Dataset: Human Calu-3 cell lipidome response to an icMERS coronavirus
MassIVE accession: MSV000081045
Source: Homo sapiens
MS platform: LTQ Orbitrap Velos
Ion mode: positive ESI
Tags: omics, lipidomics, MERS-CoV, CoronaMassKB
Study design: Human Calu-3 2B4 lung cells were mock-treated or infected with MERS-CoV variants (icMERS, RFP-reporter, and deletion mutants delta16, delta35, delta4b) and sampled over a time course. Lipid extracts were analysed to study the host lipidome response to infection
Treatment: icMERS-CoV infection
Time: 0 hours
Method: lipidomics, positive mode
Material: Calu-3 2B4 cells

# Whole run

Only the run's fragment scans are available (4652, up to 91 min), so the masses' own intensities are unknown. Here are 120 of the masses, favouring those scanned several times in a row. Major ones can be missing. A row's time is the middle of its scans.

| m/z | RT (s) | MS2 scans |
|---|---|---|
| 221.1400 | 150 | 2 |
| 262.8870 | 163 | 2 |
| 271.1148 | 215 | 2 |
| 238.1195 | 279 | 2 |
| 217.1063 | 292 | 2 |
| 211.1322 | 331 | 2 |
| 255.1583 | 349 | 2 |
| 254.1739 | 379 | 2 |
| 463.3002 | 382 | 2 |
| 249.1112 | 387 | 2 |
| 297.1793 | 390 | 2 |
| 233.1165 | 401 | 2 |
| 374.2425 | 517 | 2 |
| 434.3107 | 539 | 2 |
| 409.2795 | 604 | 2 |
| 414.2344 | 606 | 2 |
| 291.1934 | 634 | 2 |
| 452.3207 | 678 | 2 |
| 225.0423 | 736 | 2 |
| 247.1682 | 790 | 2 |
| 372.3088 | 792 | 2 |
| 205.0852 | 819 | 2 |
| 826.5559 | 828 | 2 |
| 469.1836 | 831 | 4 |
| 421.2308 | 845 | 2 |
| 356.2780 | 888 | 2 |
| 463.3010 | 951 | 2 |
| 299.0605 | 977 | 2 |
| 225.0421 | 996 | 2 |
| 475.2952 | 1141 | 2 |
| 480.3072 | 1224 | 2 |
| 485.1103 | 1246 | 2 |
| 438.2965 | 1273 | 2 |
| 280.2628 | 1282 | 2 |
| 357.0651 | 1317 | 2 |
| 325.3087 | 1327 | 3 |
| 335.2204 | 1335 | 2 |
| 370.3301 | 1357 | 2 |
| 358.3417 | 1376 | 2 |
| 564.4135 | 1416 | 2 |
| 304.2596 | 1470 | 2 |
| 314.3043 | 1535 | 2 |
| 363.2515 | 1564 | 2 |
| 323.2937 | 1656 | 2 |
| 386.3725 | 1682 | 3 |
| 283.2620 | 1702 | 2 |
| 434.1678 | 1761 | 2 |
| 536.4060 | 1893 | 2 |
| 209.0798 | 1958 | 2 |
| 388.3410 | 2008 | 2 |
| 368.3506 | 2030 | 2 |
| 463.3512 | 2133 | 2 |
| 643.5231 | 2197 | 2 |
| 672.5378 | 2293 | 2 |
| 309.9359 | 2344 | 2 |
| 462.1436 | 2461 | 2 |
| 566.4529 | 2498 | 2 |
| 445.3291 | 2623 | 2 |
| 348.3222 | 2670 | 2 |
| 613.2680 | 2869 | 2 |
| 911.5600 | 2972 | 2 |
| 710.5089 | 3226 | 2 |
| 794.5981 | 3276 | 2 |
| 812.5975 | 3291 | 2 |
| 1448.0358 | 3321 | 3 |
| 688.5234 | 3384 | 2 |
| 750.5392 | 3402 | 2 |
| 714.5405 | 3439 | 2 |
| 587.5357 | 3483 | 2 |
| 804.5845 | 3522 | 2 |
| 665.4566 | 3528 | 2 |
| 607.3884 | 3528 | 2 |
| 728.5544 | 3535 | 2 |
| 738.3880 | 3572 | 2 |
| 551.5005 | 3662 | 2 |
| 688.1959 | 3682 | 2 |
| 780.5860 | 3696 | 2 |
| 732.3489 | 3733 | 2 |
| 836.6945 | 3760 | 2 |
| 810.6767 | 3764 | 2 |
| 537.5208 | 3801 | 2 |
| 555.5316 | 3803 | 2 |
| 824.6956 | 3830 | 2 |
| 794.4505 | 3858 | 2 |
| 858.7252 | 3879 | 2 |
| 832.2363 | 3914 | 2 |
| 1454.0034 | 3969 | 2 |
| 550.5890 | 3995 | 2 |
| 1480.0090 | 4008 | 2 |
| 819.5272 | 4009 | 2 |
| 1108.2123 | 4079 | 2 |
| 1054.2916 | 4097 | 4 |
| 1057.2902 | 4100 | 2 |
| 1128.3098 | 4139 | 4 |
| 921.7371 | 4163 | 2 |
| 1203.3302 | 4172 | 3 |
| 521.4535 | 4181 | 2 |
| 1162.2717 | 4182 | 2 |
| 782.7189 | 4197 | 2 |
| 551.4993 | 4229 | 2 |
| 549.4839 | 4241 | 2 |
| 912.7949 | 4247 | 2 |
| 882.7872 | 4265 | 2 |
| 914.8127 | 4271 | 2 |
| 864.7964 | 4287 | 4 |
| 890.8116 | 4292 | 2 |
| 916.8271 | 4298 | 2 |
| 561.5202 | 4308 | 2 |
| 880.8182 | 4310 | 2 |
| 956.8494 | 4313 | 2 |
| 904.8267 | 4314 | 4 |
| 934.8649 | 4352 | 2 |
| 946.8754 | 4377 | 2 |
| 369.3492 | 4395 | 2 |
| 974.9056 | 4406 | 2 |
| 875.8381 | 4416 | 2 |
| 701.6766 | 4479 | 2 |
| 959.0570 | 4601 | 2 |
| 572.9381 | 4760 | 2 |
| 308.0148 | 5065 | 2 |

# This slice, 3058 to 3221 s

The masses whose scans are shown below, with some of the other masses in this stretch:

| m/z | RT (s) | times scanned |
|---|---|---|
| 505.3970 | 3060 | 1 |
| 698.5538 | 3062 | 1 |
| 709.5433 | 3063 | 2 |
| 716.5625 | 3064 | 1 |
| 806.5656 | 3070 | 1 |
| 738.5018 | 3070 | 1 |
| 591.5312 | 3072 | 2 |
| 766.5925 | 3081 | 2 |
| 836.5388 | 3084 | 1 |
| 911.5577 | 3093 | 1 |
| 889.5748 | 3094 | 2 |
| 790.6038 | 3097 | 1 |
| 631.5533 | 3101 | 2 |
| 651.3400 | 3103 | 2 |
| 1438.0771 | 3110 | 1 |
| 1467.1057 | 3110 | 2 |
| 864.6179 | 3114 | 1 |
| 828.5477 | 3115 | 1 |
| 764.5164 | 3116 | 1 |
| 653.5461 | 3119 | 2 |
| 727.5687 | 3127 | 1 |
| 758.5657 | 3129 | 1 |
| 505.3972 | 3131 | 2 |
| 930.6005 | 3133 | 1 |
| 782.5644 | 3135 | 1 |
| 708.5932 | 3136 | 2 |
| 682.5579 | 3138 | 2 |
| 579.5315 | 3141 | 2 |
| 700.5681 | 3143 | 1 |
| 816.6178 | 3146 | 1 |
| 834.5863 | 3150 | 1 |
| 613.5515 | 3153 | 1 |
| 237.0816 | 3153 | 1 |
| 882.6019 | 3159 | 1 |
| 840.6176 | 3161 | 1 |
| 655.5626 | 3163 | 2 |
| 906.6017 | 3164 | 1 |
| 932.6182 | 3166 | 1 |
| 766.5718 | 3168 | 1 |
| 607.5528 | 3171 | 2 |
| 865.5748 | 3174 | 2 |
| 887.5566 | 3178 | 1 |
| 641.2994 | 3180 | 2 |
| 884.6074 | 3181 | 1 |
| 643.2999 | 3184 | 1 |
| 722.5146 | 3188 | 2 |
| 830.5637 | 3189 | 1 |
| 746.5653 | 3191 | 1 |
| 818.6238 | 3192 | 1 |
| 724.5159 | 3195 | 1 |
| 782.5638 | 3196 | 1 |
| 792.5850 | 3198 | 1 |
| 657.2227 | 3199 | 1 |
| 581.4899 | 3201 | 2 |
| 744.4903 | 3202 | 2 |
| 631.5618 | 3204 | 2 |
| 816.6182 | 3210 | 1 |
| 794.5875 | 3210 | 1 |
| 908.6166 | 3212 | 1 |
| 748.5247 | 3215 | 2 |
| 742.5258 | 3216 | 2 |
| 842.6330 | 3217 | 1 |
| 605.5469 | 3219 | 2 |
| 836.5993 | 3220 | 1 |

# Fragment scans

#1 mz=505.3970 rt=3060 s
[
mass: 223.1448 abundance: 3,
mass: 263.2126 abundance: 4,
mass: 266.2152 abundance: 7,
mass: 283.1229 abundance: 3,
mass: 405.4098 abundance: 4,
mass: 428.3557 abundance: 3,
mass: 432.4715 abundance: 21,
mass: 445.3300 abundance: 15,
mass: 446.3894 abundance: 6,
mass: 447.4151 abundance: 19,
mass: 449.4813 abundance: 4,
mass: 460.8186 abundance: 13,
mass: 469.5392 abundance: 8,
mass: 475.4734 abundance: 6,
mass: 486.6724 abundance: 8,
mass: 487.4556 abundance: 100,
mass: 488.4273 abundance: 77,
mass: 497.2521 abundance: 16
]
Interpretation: Reads as siloxane background ion. A better scan would help confirm this. Estimated probability 0.93.

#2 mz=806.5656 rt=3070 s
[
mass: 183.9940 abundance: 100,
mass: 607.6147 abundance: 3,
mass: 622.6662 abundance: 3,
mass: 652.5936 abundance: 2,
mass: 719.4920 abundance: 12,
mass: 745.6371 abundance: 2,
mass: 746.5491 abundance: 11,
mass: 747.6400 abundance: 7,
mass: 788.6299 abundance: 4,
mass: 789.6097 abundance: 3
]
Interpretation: Best ion formula, uncertain: C46H81NO8P+. Estimated probability 0.54.
Peak assignments:
- 746.5491 C44H77NO6P+ (C2H4O2 lost)

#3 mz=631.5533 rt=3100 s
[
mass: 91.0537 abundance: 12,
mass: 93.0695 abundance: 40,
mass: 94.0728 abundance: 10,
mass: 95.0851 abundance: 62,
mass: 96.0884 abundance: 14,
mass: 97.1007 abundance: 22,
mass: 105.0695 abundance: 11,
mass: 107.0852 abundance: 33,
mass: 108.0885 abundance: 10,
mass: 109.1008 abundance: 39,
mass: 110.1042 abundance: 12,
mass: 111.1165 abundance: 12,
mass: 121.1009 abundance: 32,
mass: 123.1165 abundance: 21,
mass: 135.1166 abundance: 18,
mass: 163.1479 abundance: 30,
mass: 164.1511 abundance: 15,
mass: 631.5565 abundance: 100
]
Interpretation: Small ions: 163.1479 C12H19+, 135.1166 C10H15+, 123.1165 C9H15+, 121.1009 C9H13+, 111.1165 C8H15+, 109.1008 C8H13+, 107.0852 C8H11+, 105.0695 C8H9+, 97.1007 C7H13+, 95.0851 C7H11+, 93.0695 C7H9+, 91.0537 C7H7+.

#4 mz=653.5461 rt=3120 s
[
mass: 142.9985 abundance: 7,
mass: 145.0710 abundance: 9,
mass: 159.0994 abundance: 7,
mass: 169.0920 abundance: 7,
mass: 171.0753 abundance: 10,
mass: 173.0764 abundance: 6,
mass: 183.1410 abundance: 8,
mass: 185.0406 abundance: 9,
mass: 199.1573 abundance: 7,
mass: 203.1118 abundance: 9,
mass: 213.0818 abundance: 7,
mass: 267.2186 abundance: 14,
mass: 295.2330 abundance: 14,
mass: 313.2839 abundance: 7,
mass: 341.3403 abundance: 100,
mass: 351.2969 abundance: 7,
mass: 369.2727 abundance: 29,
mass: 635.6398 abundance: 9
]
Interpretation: Ion formula C43H73O4+; adduct and structure open. Estimated probability 0.96. Likely class: Glycerolipids. A better scan would help confirm this.
Peak assignments:
- 341.3403 C22H45O2+

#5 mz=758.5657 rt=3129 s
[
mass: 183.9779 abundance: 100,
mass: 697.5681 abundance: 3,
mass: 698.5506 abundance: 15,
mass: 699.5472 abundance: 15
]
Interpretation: Best ion formula, uncertain: C42H81NO8P+. A better scan would help confirm this.

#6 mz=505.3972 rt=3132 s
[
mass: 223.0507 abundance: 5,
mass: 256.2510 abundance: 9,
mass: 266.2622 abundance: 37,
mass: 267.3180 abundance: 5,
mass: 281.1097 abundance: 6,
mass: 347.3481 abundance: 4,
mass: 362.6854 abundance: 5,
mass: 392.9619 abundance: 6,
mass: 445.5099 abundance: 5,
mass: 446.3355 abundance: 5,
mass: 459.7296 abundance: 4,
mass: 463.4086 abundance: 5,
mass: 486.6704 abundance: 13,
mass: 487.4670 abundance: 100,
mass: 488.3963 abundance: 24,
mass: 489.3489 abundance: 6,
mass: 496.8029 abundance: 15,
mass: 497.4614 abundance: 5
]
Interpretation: Best ion formula, uncertain: C30H53N2O4+. A better scan would help confirm this.

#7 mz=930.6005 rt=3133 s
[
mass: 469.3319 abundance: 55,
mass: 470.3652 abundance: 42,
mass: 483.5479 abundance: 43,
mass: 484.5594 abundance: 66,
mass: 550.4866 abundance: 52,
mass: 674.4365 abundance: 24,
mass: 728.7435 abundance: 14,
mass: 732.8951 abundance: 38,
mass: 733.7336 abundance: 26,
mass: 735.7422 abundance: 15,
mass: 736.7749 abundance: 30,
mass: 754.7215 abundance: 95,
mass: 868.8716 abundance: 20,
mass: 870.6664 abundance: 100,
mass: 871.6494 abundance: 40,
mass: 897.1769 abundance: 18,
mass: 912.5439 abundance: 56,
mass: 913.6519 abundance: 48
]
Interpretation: Best ion formula, uncertain: C49H89NO13P+. A better scan would help confirm this. Much of the strong signal is not assigned to this ion.

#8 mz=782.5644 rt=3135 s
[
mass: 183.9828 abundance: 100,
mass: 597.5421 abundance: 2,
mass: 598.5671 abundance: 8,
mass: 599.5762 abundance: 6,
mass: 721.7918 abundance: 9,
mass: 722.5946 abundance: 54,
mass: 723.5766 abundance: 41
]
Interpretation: Best ion formula, uncertain: C44H81NO8P+. Much of the strong signal is not assigned to this ion.

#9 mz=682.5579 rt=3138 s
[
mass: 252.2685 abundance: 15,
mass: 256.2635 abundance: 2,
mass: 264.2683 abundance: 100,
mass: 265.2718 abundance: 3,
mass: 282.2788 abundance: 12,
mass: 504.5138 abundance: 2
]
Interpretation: Probably HexCer 34:1;O2, C40H77NO8, as [M+H-H2O]+. Estimated probability 0.81.
Peak assignments:
- 252.2685 C17H34N+
- 264.2683 C18H34N+
- 282.2788 C18H36NO+

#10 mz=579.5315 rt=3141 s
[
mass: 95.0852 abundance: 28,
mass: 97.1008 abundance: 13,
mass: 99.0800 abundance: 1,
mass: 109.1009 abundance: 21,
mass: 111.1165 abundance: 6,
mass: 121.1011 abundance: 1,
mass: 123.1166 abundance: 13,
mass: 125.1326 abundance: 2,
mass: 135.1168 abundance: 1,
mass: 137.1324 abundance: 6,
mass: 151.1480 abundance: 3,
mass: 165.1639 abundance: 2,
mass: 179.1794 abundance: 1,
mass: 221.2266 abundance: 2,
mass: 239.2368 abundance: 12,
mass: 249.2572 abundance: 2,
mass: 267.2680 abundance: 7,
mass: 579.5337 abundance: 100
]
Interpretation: Ion formula C37H71O4+; adduct and structure open. Estimated probability 1.00.
Peak assignments:
- 95.0852 C7H11+
- 97.1008 C7H13+
- 109.1009 C8H13+
- 111.1165 C8H15+
- 123.1166 C9H15+
- 125.1326 C9H17+
- 137.1324 C10H17+
- 151.1480 C11H19+
- 165.1639 C12H21+
- 221.2266 C16H29+
- 239.2368 C16H31O+
- 249.2572 C18H33+
- 267.2680 C18H35O+
- 579.5337 precursor

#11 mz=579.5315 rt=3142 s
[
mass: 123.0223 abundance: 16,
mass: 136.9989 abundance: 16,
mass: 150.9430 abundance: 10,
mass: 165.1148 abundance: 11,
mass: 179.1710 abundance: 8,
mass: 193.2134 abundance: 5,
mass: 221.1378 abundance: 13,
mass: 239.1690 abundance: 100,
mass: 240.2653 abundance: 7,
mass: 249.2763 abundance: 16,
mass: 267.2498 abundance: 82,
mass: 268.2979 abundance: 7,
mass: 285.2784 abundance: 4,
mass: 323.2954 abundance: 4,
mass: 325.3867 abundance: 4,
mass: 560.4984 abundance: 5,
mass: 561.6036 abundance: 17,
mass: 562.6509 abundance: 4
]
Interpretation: Ion formula C37H71O4+; adduct and structure open. A better scan would help confirm this.

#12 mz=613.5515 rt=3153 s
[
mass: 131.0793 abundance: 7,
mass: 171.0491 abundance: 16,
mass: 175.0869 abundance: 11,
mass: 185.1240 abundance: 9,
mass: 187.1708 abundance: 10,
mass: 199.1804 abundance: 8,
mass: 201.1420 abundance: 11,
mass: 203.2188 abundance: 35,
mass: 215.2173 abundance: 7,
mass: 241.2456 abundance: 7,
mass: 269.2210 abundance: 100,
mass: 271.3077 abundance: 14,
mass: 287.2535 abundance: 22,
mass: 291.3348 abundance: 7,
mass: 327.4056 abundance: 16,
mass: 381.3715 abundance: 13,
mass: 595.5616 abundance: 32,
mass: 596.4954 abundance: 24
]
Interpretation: Best ion formula, uncertain: C41H73O3+. A better scan would help confirm this. Much of the strong signal is not assigned to this ion.

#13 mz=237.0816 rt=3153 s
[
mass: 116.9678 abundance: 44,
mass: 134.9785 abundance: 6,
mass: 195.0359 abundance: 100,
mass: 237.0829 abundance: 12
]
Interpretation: Reads as inorganic or metal-containing ion. Estimated probability 0.93.

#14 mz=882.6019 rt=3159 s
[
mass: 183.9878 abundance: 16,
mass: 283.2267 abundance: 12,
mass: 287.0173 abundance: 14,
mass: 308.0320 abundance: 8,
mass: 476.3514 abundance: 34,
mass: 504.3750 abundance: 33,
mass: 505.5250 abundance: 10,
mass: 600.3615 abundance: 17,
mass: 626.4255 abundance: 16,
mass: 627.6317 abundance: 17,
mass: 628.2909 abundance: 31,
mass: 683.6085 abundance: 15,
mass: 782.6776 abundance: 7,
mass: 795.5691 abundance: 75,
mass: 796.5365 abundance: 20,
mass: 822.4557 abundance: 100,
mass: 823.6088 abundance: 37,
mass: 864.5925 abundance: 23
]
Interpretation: Best ion formula, uncertain: C45H89NO13P+. Another ion of the same compound would help confirm this.

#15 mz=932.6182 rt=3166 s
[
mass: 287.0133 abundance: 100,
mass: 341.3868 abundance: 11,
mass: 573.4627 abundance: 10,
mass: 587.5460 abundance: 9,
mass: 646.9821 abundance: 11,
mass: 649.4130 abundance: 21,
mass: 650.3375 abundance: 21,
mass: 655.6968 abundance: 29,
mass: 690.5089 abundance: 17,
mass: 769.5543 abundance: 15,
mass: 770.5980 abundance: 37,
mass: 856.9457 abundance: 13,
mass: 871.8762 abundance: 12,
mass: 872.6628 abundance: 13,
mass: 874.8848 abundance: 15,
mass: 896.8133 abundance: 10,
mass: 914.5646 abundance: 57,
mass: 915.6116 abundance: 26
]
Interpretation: Best ion formula, uncertain: C49H91NO13P+.

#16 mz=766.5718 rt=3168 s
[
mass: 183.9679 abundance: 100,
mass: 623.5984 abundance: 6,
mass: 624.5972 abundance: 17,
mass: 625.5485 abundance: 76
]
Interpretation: Best ion formula, uncertain: C44H81NO7P+. Much of the strong signal is not assigned to this ion.

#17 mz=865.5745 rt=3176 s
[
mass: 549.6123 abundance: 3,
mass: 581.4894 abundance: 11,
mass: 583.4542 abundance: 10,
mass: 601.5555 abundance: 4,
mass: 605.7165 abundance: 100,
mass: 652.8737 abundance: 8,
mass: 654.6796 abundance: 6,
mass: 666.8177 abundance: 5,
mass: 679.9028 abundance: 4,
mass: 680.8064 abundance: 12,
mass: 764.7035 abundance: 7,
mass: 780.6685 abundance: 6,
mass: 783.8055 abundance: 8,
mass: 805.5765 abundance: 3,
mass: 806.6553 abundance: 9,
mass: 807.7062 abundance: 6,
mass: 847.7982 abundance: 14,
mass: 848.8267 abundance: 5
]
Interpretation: Best ion formula, uncertain: C45H86O13P+. Another ion of the same compound would help confirm this. Much of the strong signal is not assigned to this ion.

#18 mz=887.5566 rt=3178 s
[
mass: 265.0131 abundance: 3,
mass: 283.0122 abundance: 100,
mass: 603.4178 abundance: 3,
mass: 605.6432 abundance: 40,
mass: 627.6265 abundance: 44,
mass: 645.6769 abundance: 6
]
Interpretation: Probably PI 36:1, C45H85O13P, as [M+Na]+. Estimated probability 0.80.
Peak assignments:
- 627.6265 C40H83O4+

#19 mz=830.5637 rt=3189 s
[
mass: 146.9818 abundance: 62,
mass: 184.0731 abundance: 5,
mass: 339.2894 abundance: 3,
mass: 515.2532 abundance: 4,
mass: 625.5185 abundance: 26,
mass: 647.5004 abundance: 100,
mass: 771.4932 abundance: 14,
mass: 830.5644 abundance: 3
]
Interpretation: Ion C46H82NNaO8P+, likely [M+Na]+ of C46H82NO8P; structure open. Estimated probability 0.78. Likely class: Glycerophospholipids.
Peak assignments:
- 146.9818 C2H5NaO4P+
- 771.4932 C43H73NaO8P+ (C3H9N lost)
- 830.5644 precursor

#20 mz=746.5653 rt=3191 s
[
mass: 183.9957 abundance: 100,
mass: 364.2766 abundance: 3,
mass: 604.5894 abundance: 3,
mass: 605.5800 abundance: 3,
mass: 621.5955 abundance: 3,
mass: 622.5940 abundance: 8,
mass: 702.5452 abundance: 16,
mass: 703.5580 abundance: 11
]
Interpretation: Best ion formula, uncertain: C41H81NO8P+. A better scan would help confirm this.

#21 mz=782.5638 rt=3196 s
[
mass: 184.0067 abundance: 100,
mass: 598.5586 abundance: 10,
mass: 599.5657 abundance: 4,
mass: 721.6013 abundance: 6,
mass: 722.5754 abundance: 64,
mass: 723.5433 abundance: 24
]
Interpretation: Best ion formula, uncertain: C44H81NO8P+. Estimated probability 0.85. Likely class: Glycerophospholipids. A better scan would help confirm this.

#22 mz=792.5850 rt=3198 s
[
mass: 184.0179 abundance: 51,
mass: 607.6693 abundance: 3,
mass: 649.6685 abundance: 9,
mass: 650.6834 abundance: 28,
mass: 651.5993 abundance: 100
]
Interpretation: Probably PC 38:4, C46H84NO8P, as [M+H-H2O]+. Estimated probability 0.72.

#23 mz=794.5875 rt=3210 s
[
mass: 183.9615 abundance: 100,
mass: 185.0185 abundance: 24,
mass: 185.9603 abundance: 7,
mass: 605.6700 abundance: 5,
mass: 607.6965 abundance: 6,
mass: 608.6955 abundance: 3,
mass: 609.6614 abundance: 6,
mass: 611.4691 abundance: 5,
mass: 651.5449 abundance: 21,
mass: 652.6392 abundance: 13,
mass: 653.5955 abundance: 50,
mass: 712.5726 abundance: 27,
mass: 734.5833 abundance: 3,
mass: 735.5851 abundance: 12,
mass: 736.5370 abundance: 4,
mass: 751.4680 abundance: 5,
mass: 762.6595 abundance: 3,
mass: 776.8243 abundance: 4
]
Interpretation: Best ion formula, uncertain: C42H85NO10P+. A better scan would help confirm this. Much of the strong signal is not assigned to this ion.

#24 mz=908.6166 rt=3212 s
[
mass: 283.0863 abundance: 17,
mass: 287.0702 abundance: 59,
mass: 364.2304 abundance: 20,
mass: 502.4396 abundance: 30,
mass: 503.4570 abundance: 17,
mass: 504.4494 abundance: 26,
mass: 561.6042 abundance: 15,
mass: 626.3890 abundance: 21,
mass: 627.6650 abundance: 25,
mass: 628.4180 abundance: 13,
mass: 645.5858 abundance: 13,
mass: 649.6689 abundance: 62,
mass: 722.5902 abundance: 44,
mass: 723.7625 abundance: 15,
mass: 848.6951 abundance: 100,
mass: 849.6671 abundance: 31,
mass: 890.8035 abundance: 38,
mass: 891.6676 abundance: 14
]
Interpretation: Best ion formula, uncertain: C47H91NO13P+. A better scan would help confirm this. Estimated probability 0.79.
Peak assignments:
- 287.0702 C19H11O3+
- 502.4396 C29H61NO3P+
- 503.4570 C30H64O3P+
- 628.4180 C30H63NO10P+
- 722.5902 C43H80NO7+

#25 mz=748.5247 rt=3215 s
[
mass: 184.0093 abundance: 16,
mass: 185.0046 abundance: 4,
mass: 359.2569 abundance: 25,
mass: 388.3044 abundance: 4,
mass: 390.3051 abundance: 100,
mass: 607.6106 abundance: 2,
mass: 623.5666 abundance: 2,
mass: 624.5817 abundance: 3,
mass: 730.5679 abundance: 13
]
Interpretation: Best ion formula, uncertain: C43H75NO7P+. A better scan would help confirm this. Estimated probability 0.67.
Peak assignments:
- 359.2569 C23H35O3+

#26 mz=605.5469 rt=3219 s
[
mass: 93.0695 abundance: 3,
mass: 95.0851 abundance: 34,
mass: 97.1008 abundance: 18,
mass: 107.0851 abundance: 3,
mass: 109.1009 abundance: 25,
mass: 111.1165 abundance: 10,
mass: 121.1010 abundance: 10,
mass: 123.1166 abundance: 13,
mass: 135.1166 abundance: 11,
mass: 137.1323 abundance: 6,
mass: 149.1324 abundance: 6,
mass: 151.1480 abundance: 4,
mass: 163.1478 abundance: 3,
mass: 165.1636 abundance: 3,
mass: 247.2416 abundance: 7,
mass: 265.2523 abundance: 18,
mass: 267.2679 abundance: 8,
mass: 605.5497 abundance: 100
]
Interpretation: Ion C39H73O4+, likely [M+H-H2O]+ of C39H74O5; structure open. Estimated probability 0.95. Likely class: Glycerolipids.
Peak assignments:
- 93.0695 C7H9+
- 95.0851 C7H11+
- 97.1008 C7H13+
- 107.0851 C8H11+
- 109.1009 C8H13+
- 111.1165 C8H15+
- 121.1010 C9H13+
- 123.1166 C9H15+
- 135.1166 C10H15+
- 137.1323 C10H17+
- 149.1324 C11H17+
- 151.1480 C11H19+
- 163.1478 C12H19+
- 165.1636 C12H21+
- 247.2416 C18H31+
- 265.2523 C18H33O+
- 267.2679 C18H35O+
- 605.5497 precursor

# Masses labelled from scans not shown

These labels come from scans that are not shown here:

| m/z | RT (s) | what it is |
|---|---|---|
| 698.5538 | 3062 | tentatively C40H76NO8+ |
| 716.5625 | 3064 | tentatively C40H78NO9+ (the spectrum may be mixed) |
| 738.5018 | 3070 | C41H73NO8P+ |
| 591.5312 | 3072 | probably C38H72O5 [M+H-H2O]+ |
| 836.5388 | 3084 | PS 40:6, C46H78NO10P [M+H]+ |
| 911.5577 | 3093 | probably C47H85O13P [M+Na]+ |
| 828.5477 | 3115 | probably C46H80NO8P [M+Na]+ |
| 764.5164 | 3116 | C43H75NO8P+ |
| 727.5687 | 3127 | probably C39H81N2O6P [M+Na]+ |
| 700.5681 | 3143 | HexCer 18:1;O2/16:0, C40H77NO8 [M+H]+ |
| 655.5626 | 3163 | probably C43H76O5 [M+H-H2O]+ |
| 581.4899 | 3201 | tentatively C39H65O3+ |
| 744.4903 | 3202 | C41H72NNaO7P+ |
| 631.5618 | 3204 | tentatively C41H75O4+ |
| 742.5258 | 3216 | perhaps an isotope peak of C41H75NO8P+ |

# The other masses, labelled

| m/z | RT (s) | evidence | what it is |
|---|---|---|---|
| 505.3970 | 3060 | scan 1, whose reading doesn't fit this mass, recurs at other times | unknown (perhaps background, or a peak's tail) |
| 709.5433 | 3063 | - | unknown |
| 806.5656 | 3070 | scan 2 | tentatively C46H81NO8P+ |
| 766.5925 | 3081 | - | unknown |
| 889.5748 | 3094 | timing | probably [M+H]+ of the molecule that gives 911.5577 (C47H85O13P) |
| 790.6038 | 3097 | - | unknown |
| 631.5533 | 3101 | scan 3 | unknown |
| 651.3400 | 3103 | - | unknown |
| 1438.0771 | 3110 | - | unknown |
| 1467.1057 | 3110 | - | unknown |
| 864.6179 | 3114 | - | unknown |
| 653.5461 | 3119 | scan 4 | probably C43H73O4+ |
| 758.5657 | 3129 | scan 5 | tentatively C42H81NO8P+ |
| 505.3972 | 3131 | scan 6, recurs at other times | tentatively C30H53N2O4+ (perhaps background, or a peak's tail) |
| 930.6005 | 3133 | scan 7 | tentatively C49H89NO13P+ (the spectrum may be mixed) |
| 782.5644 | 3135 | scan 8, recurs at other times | tentatively C44H81NO8P+ (the spectrum may be mixed) (perhaps background, or a peak's tail) |
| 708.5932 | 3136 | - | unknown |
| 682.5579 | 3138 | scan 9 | likely HexCer 34:1;O2, C40H77NO8 [M+H-H2O]+ |
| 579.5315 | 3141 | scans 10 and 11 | C37H71O4+ |
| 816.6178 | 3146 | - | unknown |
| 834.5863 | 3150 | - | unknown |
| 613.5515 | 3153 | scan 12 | tentatively C41H73O3+ (the spectrum may be mixed) |
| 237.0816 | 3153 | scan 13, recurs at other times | probably an inorganic or metal-containing ion (perhaps background, or a peak's tail) |
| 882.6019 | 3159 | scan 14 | tentatively C45H89NO13P+ |
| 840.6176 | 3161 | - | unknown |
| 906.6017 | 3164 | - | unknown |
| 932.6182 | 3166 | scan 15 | tentatively C49H91NO13P+ |
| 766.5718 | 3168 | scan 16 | tentatively C44H81NO7P+ (the spectrum may be mixed) |
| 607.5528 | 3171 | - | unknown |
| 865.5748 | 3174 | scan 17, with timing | probably [M+H]+ of the molecule that gives 887.5566 (likely PI 36:1) |
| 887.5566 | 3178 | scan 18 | likely PI 36:1, C45H85O13P [M+Na]+ |
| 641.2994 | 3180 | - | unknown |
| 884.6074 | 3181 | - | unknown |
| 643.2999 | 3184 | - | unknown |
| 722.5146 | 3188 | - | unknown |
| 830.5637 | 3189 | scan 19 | probably C46H82NO8P [M+Na]+ |
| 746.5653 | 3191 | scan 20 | tentatively C41H81NO8P+ |
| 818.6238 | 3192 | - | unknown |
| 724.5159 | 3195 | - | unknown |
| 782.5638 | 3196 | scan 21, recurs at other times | tentatively C44H81NO8P+ (perhaps background, or a peak's tail) |
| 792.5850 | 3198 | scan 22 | likely PC 38:4, C46H84NO8P [M+H-H2O]+ |
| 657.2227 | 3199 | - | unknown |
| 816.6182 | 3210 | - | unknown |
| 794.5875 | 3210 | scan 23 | tentatively C42H85NO10P+ (the spectrum may be mixed) |
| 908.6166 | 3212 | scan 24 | tentatively C47H91NO13P+ |
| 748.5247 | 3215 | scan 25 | tentatively C43H75NO7P+ |
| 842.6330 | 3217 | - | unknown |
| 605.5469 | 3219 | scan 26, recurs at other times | probably C39H74O5 [M+H-H2O]+ (perhaps background, or a peak's tail) |
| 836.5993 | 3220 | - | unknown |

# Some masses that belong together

- At 3093 s, 2 masses probably come from one molecule, C47H85O13P: 911.5577 [M+Na]+ and 889.5748 [M+H]+.
- At 3178 s, 2 masses probably come from one molecule, likely PI 36:1 (C45H85O13P): 887.5566 [M+Na]+ and 865.5748 [M+H]+.